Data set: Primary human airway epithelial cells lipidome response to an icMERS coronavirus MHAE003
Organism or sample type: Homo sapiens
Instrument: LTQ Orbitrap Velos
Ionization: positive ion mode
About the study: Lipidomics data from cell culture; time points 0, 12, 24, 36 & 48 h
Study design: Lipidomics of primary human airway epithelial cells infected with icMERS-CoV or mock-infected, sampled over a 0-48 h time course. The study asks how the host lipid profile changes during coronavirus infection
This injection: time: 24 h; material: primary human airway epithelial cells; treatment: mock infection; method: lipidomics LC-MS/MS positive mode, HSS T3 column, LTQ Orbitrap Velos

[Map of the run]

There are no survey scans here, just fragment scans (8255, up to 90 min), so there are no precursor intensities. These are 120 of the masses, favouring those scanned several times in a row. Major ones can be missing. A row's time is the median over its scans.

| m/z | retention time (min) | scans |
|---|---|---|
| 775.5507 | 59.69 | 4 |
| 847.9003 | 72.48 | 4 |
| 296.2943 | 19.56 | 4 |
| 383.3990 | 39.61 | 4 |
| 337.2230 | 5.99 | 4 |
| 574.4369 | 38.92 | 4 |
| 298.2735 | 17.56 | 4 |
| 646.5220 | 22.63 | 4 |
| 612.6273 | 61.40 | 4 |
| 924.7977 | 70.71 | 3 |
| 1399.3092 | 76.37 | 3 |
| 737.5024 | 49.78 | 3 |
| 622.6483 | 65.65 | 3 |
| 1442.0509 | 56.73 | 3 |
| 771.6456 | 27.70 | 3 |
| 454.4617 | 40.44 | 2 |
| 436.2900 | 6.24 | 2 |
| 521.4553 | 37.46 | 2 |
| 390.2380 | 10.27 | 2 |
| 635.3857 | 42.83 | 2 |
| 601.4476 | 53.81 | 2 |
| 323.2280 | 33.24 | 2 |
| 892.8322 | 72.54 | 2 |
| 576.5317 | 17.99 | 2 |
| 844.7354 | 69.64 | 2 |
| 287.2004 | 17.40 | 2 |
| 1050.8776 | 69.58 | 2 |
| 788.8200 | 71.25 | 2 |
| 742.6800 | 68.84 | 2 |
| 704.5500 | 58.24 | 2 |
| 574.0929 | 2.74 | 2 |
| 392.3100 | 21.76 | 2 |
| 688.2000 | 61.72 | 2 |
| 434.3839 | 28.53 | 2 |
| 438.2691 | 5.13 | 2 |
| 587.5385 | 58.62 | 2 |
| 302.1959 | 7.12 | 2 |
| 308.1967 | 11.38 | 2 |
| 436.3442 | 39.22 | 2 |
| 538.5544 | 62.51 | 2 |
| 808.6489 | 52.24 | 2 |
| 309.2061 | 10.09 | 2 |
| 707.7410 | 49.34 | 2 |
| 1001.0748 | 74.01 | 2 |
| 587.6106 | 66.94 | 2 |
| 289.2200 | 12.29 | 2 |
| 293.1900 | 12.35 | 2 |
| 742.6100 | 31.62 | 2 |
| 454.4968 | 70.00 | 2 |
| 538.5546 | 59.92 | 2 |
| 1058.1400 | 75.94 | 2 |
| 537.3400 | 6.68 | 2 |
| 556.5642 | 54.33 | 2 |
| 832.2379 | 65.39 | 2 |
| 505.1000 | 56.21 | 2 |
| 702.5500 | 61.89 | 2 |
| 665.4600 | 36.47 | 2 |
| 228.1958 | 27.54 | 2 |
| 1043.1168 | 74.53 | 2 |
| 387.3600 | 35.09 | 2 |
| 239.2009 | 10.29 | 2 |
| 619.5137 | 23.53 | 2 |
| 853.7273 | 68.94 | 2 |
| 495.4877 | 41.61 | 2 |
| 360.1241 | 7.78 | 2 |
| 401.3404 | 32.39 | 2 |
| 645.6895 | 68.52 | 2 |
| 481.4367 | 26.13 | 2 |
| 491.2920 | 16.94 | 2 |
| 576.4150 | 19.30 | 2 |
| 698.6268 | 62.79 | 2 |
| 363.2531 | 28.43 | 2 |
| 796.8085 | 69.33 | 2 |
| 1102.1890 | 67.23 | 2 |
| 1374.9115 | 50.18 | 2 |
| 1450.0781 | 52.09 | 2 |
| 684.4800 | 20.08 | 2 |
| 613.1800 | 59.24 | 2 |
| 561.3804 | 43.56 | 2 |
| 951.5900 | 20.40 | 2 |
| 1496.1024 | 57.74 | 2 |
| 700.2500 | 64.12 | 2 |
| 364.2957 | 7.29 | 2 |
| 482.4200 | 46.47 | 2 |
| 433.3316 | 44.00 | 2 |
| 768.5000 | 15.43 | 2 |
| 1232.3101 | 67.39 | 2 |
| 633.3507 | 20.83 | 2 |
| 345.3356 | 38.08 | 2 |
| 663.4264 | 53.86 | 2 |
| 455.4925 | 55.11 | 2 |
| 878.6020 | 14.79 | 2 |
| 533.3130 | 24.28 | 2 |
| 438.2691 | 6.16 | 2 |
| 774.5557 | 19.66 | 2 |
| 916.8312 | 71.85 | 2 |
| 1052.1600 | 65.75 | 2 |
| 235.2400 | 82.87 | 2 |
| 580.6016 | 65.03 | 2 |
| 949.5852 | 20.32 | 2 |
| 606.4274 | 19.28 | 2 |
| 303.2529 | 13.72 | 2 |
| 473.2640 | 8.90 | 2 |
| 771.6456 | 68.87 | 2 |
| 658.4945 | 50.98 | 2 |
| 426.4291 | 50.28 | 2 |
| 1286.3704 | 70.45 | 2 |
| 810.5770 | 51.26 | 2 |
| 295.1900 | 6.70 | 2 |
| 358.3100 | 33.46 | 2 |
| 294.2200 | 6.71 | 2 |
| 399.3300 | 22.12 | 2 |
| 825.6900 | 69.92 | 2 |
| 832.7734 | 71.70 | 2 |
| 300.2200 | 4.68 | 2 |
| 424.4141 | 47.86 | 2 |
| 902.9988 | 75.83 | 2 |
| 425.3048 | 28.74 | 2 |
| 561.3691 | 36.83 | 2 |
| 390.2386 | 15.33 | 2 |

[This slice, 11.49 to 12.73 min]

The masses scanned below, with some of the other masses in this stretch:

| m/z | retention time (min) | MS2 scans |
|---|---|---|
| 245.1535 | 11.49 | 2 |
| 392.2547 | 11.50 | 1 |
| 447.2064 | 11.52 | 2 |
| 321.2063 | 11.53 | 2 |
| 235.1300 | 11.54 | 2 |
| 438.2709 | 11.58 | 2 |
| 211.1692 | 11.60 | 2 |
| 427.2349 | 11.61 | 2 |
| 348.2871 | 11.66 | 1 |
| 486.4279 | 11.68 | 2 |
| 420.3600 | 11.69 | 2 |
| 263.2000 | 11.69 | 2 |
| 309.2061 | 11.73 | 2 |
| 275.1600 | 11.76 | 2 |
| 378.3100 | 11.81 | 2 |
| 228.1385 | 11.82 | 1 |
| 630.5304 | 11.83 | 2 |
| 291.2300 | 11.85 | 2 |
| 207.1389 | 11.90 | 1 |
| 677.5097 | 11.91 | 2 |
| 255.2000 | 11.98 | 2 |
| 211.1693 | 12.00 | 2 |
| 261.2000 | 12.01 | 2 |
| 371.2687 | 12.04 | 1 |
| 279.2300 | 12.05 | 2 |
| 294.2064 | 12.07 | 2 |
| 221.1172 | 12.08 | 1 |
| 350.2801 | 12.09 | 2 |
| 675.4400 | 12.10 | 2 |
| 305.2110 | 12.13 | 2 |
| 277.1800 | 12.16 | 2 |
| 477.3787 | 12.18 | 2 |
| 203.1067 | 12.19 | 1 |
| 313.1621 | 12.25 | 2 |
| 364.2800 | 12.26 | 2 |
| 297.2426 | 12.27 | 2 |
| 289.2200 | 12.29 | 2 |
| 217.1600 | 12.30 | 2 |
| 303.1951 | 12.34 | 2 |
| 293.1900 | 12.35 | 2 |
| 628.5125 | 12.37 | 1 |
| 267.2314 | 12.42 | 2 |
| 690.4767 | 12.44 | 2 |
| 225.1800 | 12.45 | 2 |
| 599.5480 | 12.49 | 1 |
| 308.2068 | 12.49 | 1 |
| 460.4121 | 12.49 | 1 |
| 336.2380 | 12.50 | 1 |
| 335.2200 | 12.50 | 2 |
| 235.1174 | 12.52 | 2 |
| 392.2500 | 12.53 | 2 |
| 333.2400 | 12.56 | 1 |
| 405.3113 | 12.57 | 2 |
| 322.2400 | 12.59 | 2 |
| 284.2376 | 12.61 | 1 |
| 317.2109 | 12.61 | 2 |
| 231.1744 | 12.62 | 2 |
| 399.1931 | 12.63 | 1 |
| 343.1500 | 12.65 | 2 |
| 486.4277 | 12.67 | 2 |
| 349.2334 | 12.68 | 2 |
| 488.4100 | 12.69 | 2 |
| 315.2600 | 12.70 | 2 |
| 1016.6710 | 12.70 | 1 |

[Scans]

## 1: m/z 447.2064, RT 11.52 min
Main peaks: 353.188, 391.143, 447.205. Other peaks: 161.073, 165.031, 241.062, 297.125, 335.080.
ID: Mass differences fit C4H8 to 391.143. Tentative formulas, best first: C21H37O6P2+ 0.08. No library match.

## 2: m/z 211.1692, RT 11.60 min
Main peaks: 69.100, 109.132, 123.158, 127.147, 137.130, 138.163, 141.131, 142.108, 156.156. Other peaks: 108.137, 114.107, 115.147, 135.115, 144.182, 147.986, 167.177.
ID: Ion formula probably C13H23O2+. Some main peaks are unassigned, so the spectrum may be mixed.

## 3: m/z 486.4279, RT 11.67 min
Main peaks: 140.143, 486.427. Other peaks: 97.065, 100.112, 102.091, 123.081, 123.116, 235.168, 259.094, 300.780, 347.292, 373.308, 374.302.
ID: Ion formula probably C28H52N7+. Estimated probability 0.50.
Structure candidates for C28H51N7 [M+H]+, most likely first: CCCCCCCCN(c1nc(N2CCCC2)nc(N2CCCC2)n1)C1CC(C)(C)NC(C)(C)C1 (18%); none of these (82%)
Peak formulas, by exact mass: 486.427: precursor; 374.302: C20H36N7+; 373.308: C21H37N6+; 347.292: C19H35N6+; 140.143: C9H18N+

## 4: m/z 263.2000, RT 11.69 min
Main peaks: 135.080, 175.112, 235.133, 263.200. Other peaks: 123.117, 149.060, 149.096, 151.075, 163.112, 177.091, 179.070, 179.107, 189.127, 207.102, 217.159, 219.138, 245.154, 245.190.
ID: Ion formula probably C17H27O2+. Estimated probability 0.89.
Peak formulas, by exact mass: 263.200: precursor; 245.190: C17H25O+ (loss of H2O); 219.138: C14H19O2+ (loss of C3H8); 217.159: C15H21O+ (loss of C2H6O); 189.127: C13H17O+ (loss of C4H10O); 179.107: C11H15O2+ (loss of C6H12); 177.091: C11H13O2+ (loss of C6H14); 175.112: C12H15O+ (loss of C5H12O); 163.112: C11H15O+; 151.075: C9H11O2+; 149.096: C10H13O+; 149.060: C9H9O2+; 135.080: C9H11O+; 123.117: C9H15+

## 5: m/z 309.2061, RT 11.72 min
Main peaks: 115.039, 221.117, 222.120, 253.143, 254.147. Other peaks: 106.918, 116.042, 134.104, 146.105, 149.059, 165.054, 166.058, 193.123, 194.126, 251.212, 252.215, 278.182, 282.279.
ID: The ion is C18H29O4+. This scan alone may not settle the call. Some main peaks are unassigned, so the spectrum may be mixed.

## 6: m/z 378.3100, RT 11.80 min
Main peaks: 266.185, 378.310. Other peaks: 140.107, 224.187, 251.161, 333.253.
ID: Mass differences fit C2H7N to 333.253. Tentative formulas, best first: C22H40N3O2+ 0.49. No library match.

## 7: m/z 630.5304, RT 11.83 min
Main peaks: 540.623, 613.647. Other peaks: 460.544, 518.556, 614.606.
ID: Likely inorganic or metal-containing ion. This scan alone may not settle the call. Estimated probability 0.69.

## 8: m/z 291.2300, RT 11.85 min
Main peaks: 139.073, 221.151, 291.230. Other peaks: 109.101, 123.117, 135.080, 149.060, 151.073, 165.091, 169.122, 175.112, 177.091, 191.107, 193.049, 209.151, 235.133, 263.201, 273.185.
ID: By mass alone: 123.117 C9H15+, 109.101 C8H13+. No confident formula. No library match.

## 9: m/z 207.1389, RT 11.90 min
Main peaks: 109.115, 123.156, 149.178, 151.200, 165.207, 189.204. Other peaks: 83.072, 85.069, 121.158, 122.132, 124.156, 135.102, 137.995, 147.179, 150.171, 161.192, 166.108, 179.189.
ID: Ion formula probably C13H19O2+. This scan alone may not settle the call. Some main peaks are unassigned, so the spectrum may be mixed.

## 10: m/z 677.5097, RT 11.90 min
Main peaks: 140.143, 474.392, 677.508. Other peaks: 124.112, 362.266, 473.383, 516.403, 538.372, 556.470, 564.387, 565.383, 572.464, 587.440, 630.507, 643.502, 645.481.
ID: By mass alone: 140.143 C9H18N+. Tentative formulas, best first: C39H69N2O7+ 0.12. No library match.

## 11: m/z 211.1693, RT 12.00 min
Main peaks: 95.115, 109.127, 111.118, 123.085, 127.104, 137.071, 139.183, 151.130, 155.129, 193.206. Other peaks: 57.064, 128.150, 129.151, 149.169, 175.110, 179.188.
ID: The ion is C13H23O2+. This scan alone may not settle the call. Some main peaks are unassigned, so the spectrum may be mixed.

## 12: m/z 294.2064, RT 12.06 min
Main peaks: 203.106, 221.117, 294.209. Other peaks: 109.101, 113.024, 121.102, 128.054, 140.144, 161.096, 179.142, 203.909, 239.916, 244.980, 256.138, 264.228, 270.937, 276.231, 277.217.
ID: Tentative formulas, best first: C17H28NO3+ 0.64. If right, neutral C17H27NO3, [M+H]+. Under C17H28NO3+: assigned product ions: 221.117 C13H17O3+, 179.142 C12H19O+, 161.096 C11H13O+, 140.144 C9H18N+, 109.101 C8H13+. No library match.

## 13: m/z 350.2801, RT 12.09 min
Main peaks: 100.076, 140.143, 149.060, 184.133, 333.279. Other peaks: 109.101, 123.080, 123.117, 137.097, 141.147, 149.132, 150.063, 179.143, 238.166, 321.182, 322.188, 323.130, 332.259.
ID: By mass alone: 149.132 C11H17+, 140.143 C9H18N+, 137.097 C9H13O+, 123.117 C9H15+, 109.101 C8H13+. Tentative formulas, best first: C20H36N3O2+ 0.30. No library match.

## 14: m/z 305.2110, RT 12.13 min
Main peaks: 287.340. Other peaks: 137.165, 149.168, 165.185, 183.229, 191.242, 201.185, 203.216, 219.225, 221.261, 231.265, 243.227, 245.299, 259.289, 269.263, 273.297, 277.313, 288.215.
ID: The ion is C19H29O3+. This scan alone may not settle the call. Some main peaks are unassigned, so the spectrum may be mixed.

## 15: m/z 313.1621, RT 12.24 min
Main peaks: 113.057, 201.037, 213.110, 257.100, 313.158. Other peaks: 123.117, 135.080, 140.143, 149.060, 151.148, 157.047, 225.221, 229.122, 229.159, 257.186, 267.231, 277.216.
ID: Ion C14H26NaO6+, likely [M+Na]+ of C14H26O6; structure open. Estimated probability 0.74.
Structure candidates for C14H26O6 [M+Na]+, most likely first: CC(C)(C)OC(=O)OCCCCOC(=O)OC(C)(C)C (in silico) (14%); none of these (86%)
Peak formulas, by exact mass: 257.100: C10H18NaO6+ (loss of C4H8); 213.110: C9H18NaO4+; 201.037: C6H10NaO6+; 149.060: C9H9O2+; 113.057: C4H10NaO2+

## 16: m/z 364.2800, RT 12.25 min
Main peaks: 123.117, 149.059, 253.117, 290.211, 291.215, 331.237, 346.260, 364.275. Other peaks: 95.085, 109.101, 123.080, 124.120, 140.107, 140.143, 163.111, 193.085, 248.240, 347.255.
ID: Mass differences fit NH3 to 347.255. By mass alone: 140.143 C9H18N+, 123.117 C9H15+, 109.101 C8H13+, 95.085 C7H11+. No confident formula. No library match.

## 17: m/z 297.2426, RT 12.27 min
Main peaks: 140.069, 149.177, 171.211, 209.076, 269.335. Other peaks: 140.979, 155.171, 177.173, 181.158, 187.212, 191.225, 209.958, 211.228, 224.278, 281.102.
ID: The ion is C18H33O3+. This scan alone may not settle the call. Some main peaks are unassigned, so the spectrum may be mixed.

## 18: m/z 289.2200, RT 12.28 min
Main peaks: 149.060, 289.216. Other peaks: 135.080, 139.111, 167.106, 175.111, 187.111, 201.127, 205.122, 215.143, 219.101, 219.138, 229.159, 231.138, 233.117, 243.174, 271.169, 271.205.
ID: No confident formula. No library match.

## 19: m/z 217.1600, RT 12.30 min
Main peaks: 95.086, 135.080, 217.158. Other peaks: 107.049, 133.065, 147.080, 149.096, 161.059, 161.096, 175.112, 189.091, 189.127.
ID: Ion C15H21O+, likely [M+H]+ of C15H20O; structure open. Estimated probability 0.85.
Peak formulas, by exact mass: 217.158: precursor; 189.127: C13H17O+ (loss of C2H4); 175.112: C12H15O+ (loss of C3H6); 161.096: C11H13O+ (loss of C4H8); 149.096: C10H13O+ (loss of C5H8); 135.080: C9H11O+ (loss of C6H10); 107.049: C7H7O+; 95.086: C7H11+

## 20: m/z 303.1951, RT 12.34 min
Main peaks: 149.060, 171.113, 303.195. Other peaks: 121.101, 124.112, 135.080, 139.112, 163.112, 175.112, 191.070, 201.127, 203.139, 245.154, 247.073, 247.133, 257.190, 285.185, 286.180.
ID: Ion C19H27O3+, likely [M+H]+ of C19H26O3; structure open. Estimated probability 0.85.
Peak formulas, by exact mass: 303.195: precursor; 285.185: C19H25O2+ (loss of H2O); 257.190: C18H25O+ (loss of CH2O2); 247.133: C15H19O3+ (loss of C4H8); 245.154: C16H21O2+ (loss of C3H6O); 201.127: C14H17O+; 191.070: C11H11O3+; 175.112: C12H15O+; 163.112: C11H15O+; 149.060: C9H9O2+; 139.112: C9H15O+; 135.080: C9H11O+; 121.101: C9H13+

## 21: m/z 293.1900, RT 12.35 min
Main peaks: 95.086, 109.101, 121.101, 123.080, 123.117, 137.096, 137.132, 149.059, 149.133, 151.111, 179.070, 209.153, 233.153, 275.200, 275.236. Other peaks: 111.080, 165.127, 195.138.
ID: By mass alone: 149.133 C11H17+, 123.117 C9H15+, 121.101 C9H13+, 109.101 C8H13+, 95.086 C7H11+. No confident formula. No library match.

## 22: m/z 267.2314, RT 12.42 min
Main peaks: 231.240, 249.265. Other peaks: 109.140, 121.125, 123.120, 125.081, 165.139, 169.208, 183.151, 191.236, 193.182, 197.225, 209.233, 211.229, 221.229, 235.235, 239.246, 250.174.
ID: The ion is C17H31O2+. This scan alone may not settle the call. Some main peaks are unassigned, so the spectrum may be mixed.

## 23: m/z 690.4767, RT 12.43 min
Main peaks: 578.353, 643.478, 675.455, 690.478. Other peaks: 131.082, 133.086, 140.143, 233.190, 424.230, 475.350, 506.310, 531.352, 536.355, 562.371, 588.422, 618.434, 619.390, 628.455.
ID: By mass alone: 140.143 C9H18N+. Tentative formulas, best first: C36H68NO11+ 0.28. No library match.

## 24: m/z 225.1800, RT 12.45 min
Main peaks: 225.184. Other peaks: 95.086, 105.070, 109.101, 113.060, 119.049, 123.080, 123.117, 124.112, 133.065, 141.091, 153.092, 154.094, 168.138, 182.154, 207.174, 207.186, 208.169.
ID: No confident formula. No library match.

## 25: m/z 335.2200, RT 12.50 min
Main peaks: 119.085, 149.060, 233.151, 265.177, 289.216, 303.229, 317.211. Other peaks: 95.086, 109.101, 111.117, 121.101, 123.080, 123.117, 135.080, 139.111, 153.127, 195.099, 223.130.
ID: Ion formula probably C18H32NaO4+. This ion alone may not settle the call. Estimated probability 0.66.
Peak formulas, by exact mass: 265.177: C14H26NaO3+ (loss of C4H6O); 233.151: C13H22NaO2+; 223.130: C11H20NaO3+; 195.099: C9H16NaO3+; 153.127: C10H17O+; 149.060: C9H9O2+; 123.117: C9H15+; 123.080: C8H11O+; 119.085: C9H11+; 111.117: C8H15+; 109.101: C8H13+; 95.086: C7H11+

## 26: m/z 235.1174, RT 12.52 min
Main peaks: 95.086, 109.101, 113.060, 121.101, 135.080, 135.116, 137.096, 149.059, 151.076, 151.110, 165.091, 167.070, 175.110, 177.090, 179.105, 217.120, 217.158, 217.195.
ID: By mass alone: 95.086 C7H11+. No confident formula. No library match.

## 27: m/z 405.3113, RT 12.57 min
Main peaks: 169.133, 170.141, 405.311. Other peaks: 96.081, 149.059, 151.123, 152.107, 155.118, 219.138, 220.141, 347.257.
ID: Tentative formulas, best first: C24H41N2O3+ 0.74. If right, neutral C24H40N2O3, [M+H]+. Under C24H41N2O3+: peaks explained: 219.138 C14H19O2+, 169.133 C9H17N2O+, 155.118 C8H15N2O+. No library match.

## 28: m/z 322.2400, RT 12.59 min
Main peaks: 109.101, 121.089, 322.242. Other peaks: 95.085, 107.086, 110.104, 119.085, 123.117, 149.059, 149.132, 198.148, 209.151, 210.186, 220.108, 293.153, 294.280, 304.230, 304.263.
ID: Mass differences fit H2O to 304.230. By mass alone: 119.085 C9H11+, 109.101 C8H13+, 107.086 C8H11+, 95.085 C7H11+. No confident formula. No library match.

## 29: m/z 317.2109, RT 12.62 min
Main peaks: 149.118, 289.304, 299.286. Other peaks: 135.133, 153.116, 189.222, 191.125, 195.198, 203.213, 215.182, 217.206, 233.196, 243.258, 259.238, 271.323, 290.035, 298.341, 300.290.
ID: Ion formula probably C20H29O3+. Some main peaks are unassigned, so the spectrum may be mixed.

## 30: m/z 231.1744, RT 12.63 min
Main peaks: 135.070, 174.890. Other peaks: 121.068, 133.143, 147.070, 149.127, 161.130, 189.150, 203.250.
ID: The ion is C16H23O+. This scan alone may not settle the call. Some main peaks are unassigned, so the spectrum may be mixed.

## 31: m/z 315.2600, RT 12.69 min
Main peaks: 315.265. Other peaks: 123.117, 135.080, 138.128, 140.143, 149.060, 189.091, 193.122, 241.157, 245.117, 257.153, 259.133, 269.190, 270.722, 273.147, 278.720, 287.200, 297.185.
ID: No confident formula. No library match.

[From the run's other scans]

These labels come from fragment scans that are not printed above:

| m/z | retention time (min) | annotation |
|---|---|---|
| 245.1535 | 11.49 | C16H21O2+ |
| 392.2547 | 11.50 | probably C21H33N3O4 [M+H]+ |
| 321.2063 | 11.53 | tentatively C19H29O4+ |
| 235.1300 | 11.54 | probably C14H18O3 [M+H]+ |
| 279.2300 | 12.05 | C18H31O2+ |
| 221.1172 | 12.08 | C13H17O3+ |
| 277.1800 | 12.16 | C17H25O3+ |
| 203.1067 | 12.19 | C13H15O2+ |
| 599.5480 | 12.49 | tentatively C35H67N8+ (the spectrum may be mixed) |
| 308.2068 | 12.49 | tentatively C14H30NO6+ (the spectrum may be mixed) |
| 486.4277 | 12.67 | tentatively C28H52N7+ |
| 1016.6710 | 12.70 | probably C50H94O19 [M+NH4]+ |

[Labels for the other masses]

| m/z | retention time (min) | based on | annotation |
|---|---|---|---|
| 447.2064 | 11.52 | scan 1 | unassigned |
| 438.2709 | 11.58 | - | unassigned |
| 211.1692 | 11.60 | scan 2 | tentatively C13H23O2+ (the spectrum may be mixed) |
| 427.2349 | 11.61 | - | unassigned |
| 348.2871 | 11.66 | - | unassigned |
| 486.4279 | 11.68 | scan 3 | tentatively C28H52N7+ |
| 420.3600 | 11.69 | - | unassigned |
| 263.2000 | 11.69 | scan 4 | tentatively C17H27O2+ |
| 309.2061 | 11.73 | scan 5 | probably C18H29O4+ (the spectrum may be mixed) |
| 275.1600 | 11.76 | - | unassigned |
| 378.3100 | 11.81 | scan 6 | unassigned |
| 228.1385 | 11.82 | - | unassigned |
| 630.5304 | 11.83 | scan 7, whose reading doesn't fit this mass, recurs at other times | unassigned (perhaps background, or a peak's tail) |
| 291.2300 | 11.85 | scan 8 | unassigned |
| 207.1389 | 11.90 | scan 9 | tentatively C13H19O2+ (the spectrum may be mixed) |
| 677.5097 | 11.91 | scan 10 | unassigned |
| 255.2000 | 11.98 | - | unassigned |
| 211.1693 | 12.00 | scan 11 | probably C13H23O2+ (the spectrum may be mixed) |
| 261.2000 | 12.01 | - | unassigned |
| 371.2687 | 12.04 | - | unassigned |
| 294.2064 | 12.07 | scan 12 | unassigned |
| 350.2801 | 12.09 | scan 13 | unassigned |
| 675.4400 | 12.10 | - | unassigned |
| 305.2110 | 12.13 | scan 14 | probably C19H29O3+ (the spectrum may be mixed) |
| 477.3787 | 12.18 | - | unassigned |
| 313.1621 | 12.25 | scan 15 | probably C14H26O6 [M+Na]+ |
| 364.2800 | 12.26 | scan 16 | unassigned |
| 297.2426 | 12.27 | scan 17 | probably C18H33O3+ (the spectrum may be mixed) |
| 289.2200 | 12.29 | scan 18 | unassigned |
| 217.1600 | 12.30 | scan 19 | probably C15H20O [M+H]+ |
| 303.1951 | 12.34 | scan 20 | probably C19H26O3 [M+H]+ |
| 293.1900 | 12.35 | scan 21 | unassigned |
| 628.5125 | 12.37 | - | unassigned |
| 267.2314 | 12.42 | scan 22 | probably C17H31O2+ (the spectrum may be mixed) |
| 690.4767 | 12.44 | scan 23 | unassigned |
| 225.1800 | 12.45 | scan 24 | unassigned |
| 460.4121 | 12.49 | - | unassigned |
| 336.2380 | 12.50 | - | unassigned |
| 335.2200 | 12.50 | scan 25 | tentatively C18H32NaO4+ |
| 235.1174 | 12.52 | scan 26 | unassigned |
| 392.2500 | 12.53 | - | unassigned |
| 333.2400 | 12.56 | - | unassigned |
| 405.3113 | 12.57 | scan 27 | unassigned |
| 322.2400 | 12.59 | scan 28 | unassigned |
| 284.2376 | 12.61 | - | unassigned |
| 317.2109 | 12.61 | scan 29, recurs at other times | tentatively C20H29O3+ (the spectrum may be mixed) (perhaps background, or a peak's tail) |
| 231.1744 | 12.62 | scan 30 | probably C16H23O+ (the spectrum may be mixed) |
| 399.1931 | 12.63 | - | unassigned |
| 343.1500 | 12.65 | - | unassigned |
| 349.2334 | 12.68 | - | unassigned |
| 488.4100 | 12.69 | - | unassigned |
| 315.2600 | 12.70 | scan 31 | unassigned |